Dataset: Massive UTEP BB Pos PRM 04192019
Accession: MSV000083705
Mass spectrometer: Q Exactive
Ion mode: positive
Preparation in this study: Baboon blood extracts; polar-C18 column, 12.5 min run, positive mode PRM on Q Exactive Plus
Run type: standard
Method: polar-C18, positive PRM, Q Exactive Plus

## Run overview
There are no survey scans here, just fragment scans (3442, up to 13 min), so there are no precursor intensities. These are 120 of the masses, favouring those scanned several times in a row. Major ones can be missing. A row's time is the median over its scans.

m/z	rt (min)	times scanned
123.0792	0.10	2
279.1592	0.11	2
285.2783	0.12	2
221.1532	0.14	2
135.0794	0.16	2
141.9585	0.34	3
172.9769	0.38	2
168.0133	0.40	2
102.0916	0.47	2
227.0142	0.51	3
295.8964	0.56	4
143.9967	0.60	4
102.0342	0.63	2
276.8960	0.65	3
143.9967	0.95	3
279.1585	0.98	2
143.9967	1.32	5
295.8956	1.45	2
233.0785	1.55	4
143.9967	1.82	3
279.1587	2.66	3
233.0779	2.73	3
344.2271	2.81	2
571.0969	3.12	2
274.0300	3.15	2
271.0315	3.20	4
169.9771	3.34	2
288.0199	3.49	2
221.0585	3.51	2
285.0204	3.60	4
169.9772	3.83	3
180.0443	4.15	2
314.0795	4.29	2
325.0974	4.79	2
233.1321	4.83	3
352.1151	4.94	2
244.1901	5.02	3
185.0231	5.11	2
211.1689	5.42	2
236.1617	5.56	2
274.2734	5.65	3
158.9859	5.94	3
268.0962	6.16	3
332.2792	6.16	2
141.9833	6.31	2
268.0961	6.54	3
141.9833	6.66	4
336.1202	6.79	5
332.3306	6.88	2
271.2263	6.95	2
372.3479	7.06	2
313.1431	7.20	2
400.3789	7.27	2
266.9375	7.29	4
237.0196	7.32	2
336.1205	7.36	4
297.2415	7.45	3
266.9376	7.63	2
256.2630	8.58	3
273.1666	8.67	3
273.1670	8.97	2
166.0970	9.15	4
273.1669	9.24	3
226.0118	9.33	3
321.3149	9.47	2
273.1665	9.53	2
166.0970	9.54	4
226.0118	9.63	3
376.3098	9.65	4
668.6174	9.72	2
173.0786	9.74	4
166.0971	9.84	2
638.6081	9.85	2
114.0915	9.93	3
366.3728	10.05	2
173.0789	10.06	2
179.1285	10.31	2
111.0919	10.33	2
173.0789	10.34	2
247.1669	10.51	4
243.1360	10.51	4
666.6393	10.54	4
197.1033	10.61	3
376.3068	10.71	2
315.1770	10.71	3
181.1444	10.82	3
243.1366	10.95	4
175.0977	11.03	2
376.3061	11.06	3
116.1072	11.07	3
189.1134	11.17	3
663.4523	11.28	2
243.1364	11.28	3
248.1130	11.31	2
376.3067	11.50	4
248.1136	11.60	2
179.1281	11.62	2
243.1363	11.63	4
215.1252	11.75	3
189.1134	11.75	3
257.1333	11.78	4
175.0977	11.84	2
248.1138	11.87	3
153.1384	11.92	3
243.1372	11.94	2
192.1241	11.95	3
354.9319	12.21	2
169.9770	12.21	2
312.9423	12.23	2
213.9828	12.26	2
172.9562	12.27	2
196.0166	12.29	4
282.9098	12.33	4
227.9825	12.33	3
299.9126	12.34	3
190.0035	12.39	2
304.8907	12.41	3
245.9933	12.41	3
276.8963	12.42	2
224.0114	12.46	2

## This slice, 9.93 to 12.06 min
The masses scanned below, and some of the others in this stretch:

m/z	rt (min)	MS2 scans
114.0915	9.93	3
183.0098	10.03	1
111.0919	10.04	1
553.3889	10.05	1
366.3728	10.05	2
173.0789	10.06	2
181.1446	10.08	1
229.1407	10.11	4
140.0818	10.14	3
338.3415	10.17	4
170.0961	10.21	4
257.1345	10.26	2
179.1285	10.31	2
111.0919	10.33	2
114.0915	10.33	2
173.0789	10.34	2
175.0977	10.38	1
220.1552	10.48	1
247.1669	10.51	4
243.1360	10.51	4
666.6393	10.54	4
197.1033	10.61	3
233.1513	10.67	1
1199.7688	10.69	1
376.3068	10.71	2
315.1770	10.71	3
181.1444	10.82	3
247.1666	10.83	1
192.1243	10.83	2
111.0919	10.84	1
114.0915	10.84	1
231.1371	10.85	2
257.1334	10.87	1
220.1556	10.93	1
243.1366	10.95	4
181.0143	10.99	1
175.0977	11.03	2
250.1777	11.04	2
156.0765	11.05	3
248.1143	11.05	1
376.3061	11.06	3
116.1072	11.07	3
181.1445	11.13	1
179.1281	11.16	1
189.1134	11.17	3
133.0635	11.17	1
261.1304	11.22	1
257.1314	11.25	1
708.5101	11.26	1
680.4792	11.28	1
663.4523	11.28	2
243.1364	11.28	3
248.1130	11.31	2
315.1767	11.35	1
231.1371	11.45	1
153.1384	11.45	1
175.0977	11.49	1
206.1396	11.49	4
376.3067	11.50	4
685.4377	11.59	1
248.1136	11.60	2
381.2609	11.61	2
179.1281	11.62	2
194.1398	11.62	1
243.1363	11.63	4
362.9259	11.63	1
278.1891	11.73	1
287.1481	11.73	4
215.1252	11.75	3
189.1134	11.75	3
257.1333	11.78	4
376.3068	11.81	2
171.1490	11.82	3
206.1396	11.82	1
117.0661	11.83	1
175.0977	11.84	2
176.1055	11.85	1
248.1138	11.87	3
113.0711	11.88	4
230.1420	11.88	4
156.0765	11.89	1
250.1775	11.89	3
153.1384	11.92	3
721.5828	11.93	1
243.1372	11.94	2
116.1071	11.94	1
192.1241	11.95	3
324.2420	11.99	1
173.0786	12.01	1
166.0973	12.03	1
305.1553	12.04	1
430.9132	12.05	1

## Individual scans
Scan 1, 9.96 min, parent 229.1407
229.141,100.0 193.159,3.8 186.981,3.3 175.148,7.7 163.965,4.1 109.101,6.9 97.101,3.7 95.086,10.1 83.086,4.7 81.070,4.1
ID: Formula: undetermined. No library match.

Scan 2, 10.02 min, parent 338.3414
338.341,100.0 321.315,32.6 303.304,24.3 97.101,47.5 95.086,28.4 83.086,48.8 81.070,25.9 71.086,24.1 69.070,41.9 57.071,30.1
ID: Losses from the precursor: NH3 to 321.315, H2O + NH3 to 303.304. Ion C22H44NO+, likely [M+H]+ of C22H43NO; structure open. Likely class: Fatty Acyls.

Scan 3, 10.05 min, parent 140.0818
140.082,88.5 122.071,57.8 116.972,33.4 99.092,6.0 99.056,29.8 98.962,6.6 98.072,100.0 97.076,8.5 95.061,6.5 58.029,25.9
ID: Losses from the precursor: H2O to 122.071, C2H2O to 98.072. Ion C6H10N3O+, likely [M+H]+ of C6H9N3O; structure open.

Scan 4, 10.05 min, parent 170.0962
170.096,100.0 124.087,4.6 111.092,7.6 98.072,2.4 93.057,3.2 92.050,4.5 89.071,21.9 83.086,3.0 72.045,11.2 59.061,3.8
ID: Losses from the precursor: C6H6 to 92.050. Best ion formula, uncertain: C12H12N+.

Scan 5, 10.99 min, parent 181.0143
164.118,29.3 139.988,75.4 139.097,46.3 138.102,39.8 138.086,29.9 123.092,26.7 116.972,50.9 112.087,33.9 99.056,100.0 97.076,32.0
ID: Formula: undetermined. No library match.

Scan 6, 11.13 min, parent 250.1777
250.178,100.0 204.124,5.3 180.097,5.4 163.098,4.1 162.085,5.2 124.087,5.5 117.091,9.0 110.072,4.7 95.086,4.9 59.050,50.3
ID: By mass alone: 163.098 C8H11N4+, 117.091 C6H13O2+, 95.086 C7H11+, 59.050 C3H7O+. Formula: undetermined. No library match.

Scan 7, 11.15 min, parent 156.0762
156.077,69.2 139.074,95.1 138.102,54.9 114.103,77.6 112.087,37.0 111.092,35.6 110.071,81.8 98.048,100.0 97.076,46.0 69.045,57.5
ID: Losses from the precursor: CO2 to 112.087, CH2O2 to 110.071. Tentatively histidine, NC(Cc1c[nH]cn1)C(=O)O (C6H9N3O2, [M+H]+).
Structure candidates for C6H9N3O2 [M+H]+, most likely first: histidine, NC(Cc1c[nH]cn1)C(=O)O 0.57; not listed 0.43

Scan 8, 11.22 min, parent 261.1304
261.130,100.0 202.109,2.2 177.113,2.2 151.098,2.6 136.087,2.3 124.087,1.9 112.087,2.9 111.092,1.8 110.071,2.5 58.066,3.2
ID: By mass alone: 151.098 C7H11N4+, 136.087 C7H10N3+, 124.087 C6H10N3+, 111.092 C6H11N2+, 58.066 C3H8N+. Formula candidates: C8H17N6O4+, score 0.20. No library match.

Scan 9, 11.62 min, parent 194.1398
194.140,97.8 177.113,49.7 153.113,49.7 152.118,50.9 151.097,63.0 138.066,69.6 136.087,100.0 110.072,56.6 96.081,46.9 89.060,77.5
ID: Losses from the precursor: NH3 to 177.113. Best ion formula, uncertain: C9H16N5+.

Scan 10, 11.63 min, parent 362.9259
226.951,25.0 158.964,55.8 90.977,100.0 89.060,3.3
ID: Likely salt cluster ion.

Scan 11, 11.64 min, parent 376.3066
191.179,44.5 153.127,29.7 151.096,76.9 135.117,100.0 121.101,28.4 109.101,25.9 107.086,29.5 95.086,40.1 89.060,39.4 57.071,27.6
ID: Ion C20H42NO5+, likely [M+NH4]+ of C20H38O5; structure open.

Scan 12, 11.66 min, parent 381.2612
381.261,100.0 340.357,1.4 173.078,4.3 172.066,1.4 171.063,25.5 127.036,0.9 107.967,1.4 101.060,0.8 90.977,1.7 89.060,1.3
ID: Best ion formula, uncertain: C20H38NaO5+.

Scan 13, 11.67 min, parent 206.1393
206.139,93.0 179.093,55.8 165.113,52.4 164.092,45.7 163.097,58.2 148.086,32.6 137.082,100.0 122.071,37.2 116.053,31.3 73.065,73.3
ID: Losses from the precursor: C3H6 to 164.092. Best ion formula, uncertain: C10H16N5+.

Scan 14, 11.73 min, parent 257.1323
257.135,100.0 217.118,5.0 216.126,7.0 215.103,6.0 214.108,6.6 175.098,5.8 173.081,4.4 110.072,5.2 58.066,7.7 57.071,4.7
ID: By mass alone: 58.066 C3H8N+, 57.071 C4H9+. Formula: undetermined. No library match.

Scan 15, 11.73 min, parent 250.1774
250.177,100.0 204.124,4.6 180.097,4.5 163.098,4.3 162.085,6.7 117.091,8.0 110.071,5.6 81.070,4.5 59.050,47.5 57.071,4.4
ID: By mass alone: 163.098 C8H11N4+, 117.091 C6H13O2+, 81.070 C6H9+, 59.050 C3H7O+, 57.071 C4H9+. Formula: undetermined. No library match.

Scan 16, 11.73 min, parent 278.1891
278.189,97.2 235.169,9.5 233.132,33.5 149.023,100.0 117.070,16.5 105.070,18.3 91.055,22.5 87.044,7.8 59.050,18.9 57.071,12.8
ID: Losses from the precursor: C2H7N to 233.132. The ion is C20H24N+.

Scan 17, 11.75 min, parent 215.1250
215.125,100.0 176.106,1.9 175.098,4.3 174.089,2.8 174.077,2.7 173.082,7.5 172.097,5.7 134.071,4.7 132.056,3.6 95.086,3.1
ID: By mass alone: 172.097 C8H14NO3+, 134.071 C7H8N3+. Formula: undetermined. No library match.

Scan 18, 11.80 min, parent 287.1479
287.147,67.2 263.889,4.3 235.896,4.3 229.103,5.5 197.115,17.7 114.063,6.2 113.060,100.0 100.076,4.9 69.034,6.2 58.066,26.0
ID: By mass alone: 113.060 C6H9O2+, 69.034 C4H5O+, 58.066 C3H8N+. Formula: undetermined. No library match.

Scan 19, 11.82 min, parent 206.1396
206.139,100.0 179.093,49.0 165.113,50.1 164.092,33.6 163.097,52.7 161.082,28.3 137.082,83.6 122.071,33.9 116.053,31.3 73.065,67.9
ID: Losses from the precursor: C3H6 to 164.092, C2H7N to 161.082. Best ion formula, uncertain: C10H16N5+.

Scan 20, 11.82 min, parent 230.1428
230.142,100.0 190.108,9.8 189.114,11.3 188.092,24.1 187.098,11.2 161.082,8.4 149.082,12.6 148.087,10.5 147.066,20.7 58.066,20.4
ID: By mass alone: 58.066 C3H8N+. Formula: undetermined. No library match.

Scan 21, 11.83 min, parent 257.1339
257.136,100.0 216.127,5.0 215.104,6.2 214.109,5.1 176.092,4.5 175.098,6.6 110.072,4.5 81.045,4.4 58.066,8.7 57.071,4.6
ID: By mass alone: 81.045 C4H5N2+, 58.066 C3H8N+, 57.071 C4H9+. Formula: undetermined. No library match.

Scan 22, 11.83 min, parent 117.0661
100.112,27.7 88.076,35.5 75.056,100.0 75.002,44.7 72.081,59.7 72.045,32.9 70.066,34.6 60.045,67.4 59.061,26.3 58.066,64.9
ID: Losses from the precursor: C2H2O to 75.056, CH3NO to 72.045. Ion C4H9N2O2+, likely [M+H]+ of C4H8N2O2; structure open.
Structure candidates for C4H8N2O2 [M+H]+, most likely first: CC(=O)NNC(C)=O 0.11; N-Acetylglycinamide, CC(=O)NCC(N)=O 0.04; not listed 0.85

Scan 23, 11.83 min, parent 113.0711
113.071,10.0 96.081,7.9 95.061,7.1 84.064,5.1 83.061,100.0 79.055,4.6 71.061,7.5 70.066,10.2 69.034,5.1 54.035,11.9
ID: Losses from the precursor: CH2O to 83.061, HNCO to 70.066. Ion C5H9N2O+, likely [M+H]+ of C5H8N2O; structure open.

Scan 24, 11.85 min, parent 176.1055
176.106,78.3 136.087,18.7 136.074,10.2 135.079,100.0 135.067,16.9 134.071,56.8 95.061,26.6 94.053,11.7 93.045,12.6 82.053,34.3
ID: By mass alone: 136.087 C7H10N3+, 135.067 C6H7N4+, 134.071 C7H8N3+. Formula: undetermined. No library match.

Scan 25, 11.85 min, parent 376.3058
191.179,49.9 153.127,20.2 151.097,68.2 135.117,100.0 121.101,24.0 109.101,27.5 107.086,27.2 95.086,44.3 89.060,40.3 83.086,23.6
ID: Ion C20H42NO5+, likely [M+NH4]+ of C20H38O5; structure open.

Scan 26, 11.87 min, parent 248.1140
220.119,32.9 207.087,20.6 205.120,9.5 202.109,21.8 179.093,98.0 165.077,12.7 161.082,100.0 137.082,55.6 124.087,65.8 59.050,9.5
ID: Losses from the precursor: CO to 220.119, CH2O2 to 202.109. Best ion formula, uncertain: C11H14N5O2+.

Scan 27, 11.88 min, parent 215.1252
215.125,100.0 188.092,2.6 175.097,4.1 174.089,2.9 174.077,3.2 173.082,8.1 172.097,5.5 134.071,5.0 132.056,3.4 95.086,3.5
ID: By mass alone: 172.097 C8H14NO3+, 134.071 C7H8N3+. Formula: undetermined. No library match.

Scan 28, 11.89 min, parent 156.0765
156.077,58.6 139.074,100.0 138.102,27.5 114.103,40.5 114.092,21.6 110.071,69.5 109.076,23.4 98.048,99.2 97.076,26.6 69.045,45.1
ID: Losses from the precursor: CH2O2 to 110.071. [M+H]+ of C6H9N3O2, probably histidine, NC(Cc1c[nH]cn1)C(=O)O.
Structure candidates for C6H9N3O2 [M+H]+, most likely first: histidine, NC(Cc1c[nH]cn1)C(=O)O 0.75; not listed 0.25

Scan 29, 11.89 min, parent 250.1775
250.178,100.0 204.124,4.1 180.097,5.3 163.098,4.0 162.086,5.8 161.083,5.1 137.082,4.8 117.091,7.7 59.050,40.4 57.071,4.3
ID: By mass alone: 117.091 C6H13O2+, 59.050 C3H7O+, 57.071 C4H9+. Formula: undetermined. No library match.

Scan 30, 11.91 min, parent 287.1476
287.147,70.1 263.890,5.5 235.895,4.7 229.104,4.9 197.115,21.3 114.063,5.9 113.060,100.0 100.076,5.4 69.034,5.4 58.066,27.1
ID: By mass alone: 113.060 C6H9O2+, 100.076 C5H10NO+, 69.034 C4H5O+, 58.066 C3H8N+. Formula: undetermined. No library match.

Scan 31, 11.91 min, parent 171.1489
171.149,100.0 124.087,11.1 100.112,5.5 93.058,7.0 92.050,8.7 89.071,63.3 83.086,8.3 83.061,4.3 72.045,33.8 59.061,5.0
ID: Ion C9H19N2O+, likely [M+H]+ of C9H18N2O; structure open.
Structure candidates for C9H18N2O [M+H]+, most likely first: 3-Cyclohexyl-1,1-dimethylurea, CN(C)C(=O)NC1CCCCC1 0.17; not listed 0.83

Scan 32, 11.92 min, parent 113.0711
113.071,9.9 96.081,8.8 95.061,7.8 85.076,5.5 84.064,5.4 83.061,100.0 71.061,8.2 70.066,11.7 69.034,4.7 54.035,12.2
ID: Losses from the precursor: CH2O to 83.061, HNCO to 70.066. Ion C5H9N2O+, likely [M+H]+ of C5H8N2O; structure open.

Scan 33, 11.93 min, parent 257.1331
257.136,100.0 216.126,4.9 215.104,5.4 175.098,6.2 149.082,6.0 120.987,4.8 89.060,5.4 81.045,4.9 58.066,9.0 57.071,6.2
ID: By mass alone: 89.060 C4H9O2+, 81.045 C4H5N2+, 58.066 C3H8N+, 57.071 C4H9+. Often a marker: 89.060 (polyethylene glycol unit); isomers are possible. Formula: undetermined. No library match.

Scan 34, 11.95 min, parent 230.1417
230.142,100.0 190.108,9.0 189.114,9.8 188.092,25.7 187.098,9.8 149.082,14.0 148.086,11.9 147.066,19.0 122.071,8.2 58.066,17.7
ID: By mass alone: 122.071 C6H8N3+, 58.066 C3H8N+. Formula: undetermined. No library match.

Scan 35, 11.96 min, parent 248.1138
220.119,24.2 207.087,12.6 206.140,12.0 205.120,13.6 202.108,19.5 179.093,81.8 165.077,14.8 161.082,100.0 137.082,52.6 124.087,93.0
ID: Losses from the precursor: CO to 220.119, CH2O2 to 202.108. Best ion formula, uncertain: C11H14N5O2+.

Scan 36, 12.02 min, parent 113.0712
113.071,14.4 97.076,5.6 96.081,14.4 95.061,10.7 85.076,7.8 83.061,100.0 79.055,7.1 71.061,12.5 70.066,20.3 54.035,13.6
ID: Losses from the precursor: H2O to 95.061, CH2O to 83.061, C2H2O to 71.061, HNCO to 70.066. Ion C5H9N2O+, likely [M+H]+ of C5H8N2O; structure open.

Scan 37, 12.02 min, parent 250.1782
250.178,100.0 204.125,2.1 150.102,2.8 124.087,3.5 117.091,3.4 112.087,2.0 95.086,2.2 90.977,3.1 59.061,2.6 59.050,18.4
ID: By mass alone: 117.091 C6H13O2+, 95.086 C7H11+, 59.061 C2H7N2+, 59.050 C3H7O+. Formula: undetermined. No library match.

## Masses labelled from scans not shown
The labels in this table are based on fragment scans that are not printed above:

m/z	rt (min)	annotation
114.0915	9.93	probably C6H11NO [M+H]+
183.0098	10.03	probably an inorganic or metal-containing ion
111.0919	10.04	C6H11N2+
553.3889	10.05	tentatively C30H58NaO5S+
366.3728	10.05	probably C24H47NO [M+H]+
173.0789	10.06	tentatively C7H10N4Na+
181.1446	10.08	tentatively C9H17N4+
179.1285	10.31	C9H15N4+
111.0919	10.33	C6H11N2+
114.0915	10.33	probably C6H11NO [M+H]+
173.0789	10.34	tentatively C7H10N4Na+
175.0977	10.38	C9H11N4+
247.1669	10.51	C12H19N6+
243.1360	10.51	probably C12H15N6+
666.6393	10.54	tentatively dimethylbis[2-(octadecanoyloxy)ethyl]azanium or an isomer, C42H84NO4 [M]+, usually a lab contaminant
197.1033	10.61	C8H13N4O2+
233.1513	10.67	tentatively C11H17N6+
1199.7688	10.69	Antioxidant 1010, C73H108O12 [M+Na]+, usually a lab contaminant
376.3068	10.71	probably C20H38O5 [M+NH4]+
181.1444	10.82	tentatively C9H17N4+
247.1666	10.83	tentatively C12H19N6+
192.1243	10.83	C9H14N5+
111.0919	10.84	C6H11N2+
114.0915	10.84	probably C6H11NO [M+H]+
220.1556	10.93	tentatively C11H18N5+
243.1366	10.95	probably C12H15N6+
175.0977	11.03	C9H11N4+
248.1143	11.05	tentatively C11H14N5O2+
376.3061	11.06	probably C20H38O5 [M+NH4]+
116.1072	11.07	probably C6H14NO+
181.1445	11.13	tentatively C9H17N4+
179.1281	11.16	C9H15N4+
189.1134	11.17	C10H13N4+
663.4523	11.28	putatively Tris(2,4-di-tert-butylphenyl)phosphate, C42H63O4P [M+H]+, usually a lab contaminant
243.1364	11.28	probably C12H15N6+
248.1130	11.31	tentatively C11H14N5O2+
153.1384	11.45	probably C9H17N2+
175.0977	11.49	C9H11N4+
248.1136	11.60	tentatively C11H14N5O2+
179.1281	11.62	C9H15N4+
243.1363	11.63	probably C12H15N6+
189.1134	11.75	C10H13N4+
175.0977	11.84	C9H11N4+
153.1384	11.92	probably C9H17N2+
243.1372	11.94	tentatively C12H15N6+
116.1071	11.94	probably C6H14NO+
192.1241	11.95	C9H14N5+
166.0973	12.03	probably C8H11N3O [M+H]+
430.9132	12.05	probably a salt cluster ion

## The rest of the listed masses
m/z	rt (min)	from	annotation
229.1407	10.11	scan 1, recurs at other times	unknown (perhaps background, or a peak's tail)
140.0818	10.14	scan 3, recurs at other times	probably C6H9N3O [M+H]+ (perhaps background, or a peak's tail)
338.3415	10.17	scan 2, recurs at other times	probably C22H43NO [M+H]+ (perhaps background, or a peak's tail)
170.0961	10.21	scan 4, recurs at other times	tentatively C12H12N+ (perhaps background, or a peak's tail)
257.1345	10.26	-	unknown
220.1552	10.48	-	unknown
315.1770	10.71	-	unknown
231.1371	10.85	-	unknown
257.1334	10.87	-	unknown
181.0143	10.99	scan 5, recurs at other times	unknown (perhaps background, or a peak's tail)
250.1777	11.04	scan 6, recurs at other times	unknown (perhaps background, or a peak's tail)
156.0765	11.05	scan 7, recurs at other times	tentatively histidine, C6H9N3O2 [M+H]+ (perhaps background, or a peak's tail)
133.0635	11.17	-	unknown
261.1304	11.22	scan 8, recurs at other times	unknown (perhaps background, or a peak's tail)
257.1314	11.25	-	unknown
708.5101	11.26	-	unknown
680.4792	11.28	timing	probably [M+NH4]+ of the molecule that gives 663.4523 (putatively Tris(2,4-di-tert-butylphenyl)phosphate), usually a lab contaminant
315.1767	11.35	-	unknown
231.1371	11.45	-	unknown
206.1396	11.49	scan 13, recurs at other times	tentatively C10H16N5+ (perhaps background, or a peak's tail)
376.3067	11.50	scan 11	probably C20H38O5 [M+NH4]+
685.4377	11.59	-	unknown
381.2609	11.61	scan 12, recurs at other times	tentatively C20H38NaO5+ (perhaps background, or a peak's tail)
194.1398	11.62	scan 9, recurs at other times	tentatively C9H16N5+ (perhaps background, or a peak's tail)
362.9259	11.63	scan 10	probably a salt cluster ion
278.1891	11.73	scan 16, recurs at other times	probably C20H24N+ (perhaps background, or a peak's tail)
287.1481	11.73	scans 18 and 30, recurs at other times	unknown (perhaps background, or a peak's tail)
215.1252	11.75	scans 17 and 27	unknown
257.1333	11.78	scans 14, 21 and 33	unknown
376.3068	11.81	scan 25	probably C20H38O5 [M+NH4]+
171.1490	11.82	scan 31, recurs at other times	probably C9H18N2O [M+H]+ (perhaps background, or a peak's tail)
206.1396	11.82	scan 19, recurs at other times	tentatively C10H16N5+ (perhaps background, or a peak's tail)
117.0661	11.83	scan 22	probably C4H8N2O2 [M+H]+
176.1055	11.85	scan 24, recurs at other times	unknown (perhaps background, or a peak's tail)
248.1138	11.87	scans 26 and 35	tentatively C11H14N5O2+
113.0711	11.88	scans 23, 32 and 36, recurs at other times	probably C5H8N2O [M+H]+ (perhaps background, or a peak's tail)
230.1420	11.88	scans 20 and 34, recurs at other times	unknown (perhaps background, or a peak's tail)
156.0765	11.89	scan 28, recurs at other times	likely histidine, C6H9N3O2 [M+H]+ (perhaps background, or a peak's tail)
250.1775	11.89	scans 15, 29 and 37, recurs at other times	unknown (perhaps background, or a peak's tail)
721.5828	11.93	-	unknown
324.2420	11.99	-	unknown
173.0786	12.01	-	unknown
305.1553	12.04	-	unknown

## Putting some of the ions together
- At 11.28 min, 2 masses probably come from one molecule, putatively Tris(2,4-di-tert-butylphenyl)phosphate (C42H63O4P), usually a lab contaminant: 663.4523 [M+H]+ and 680.4792 [M+NH4]+.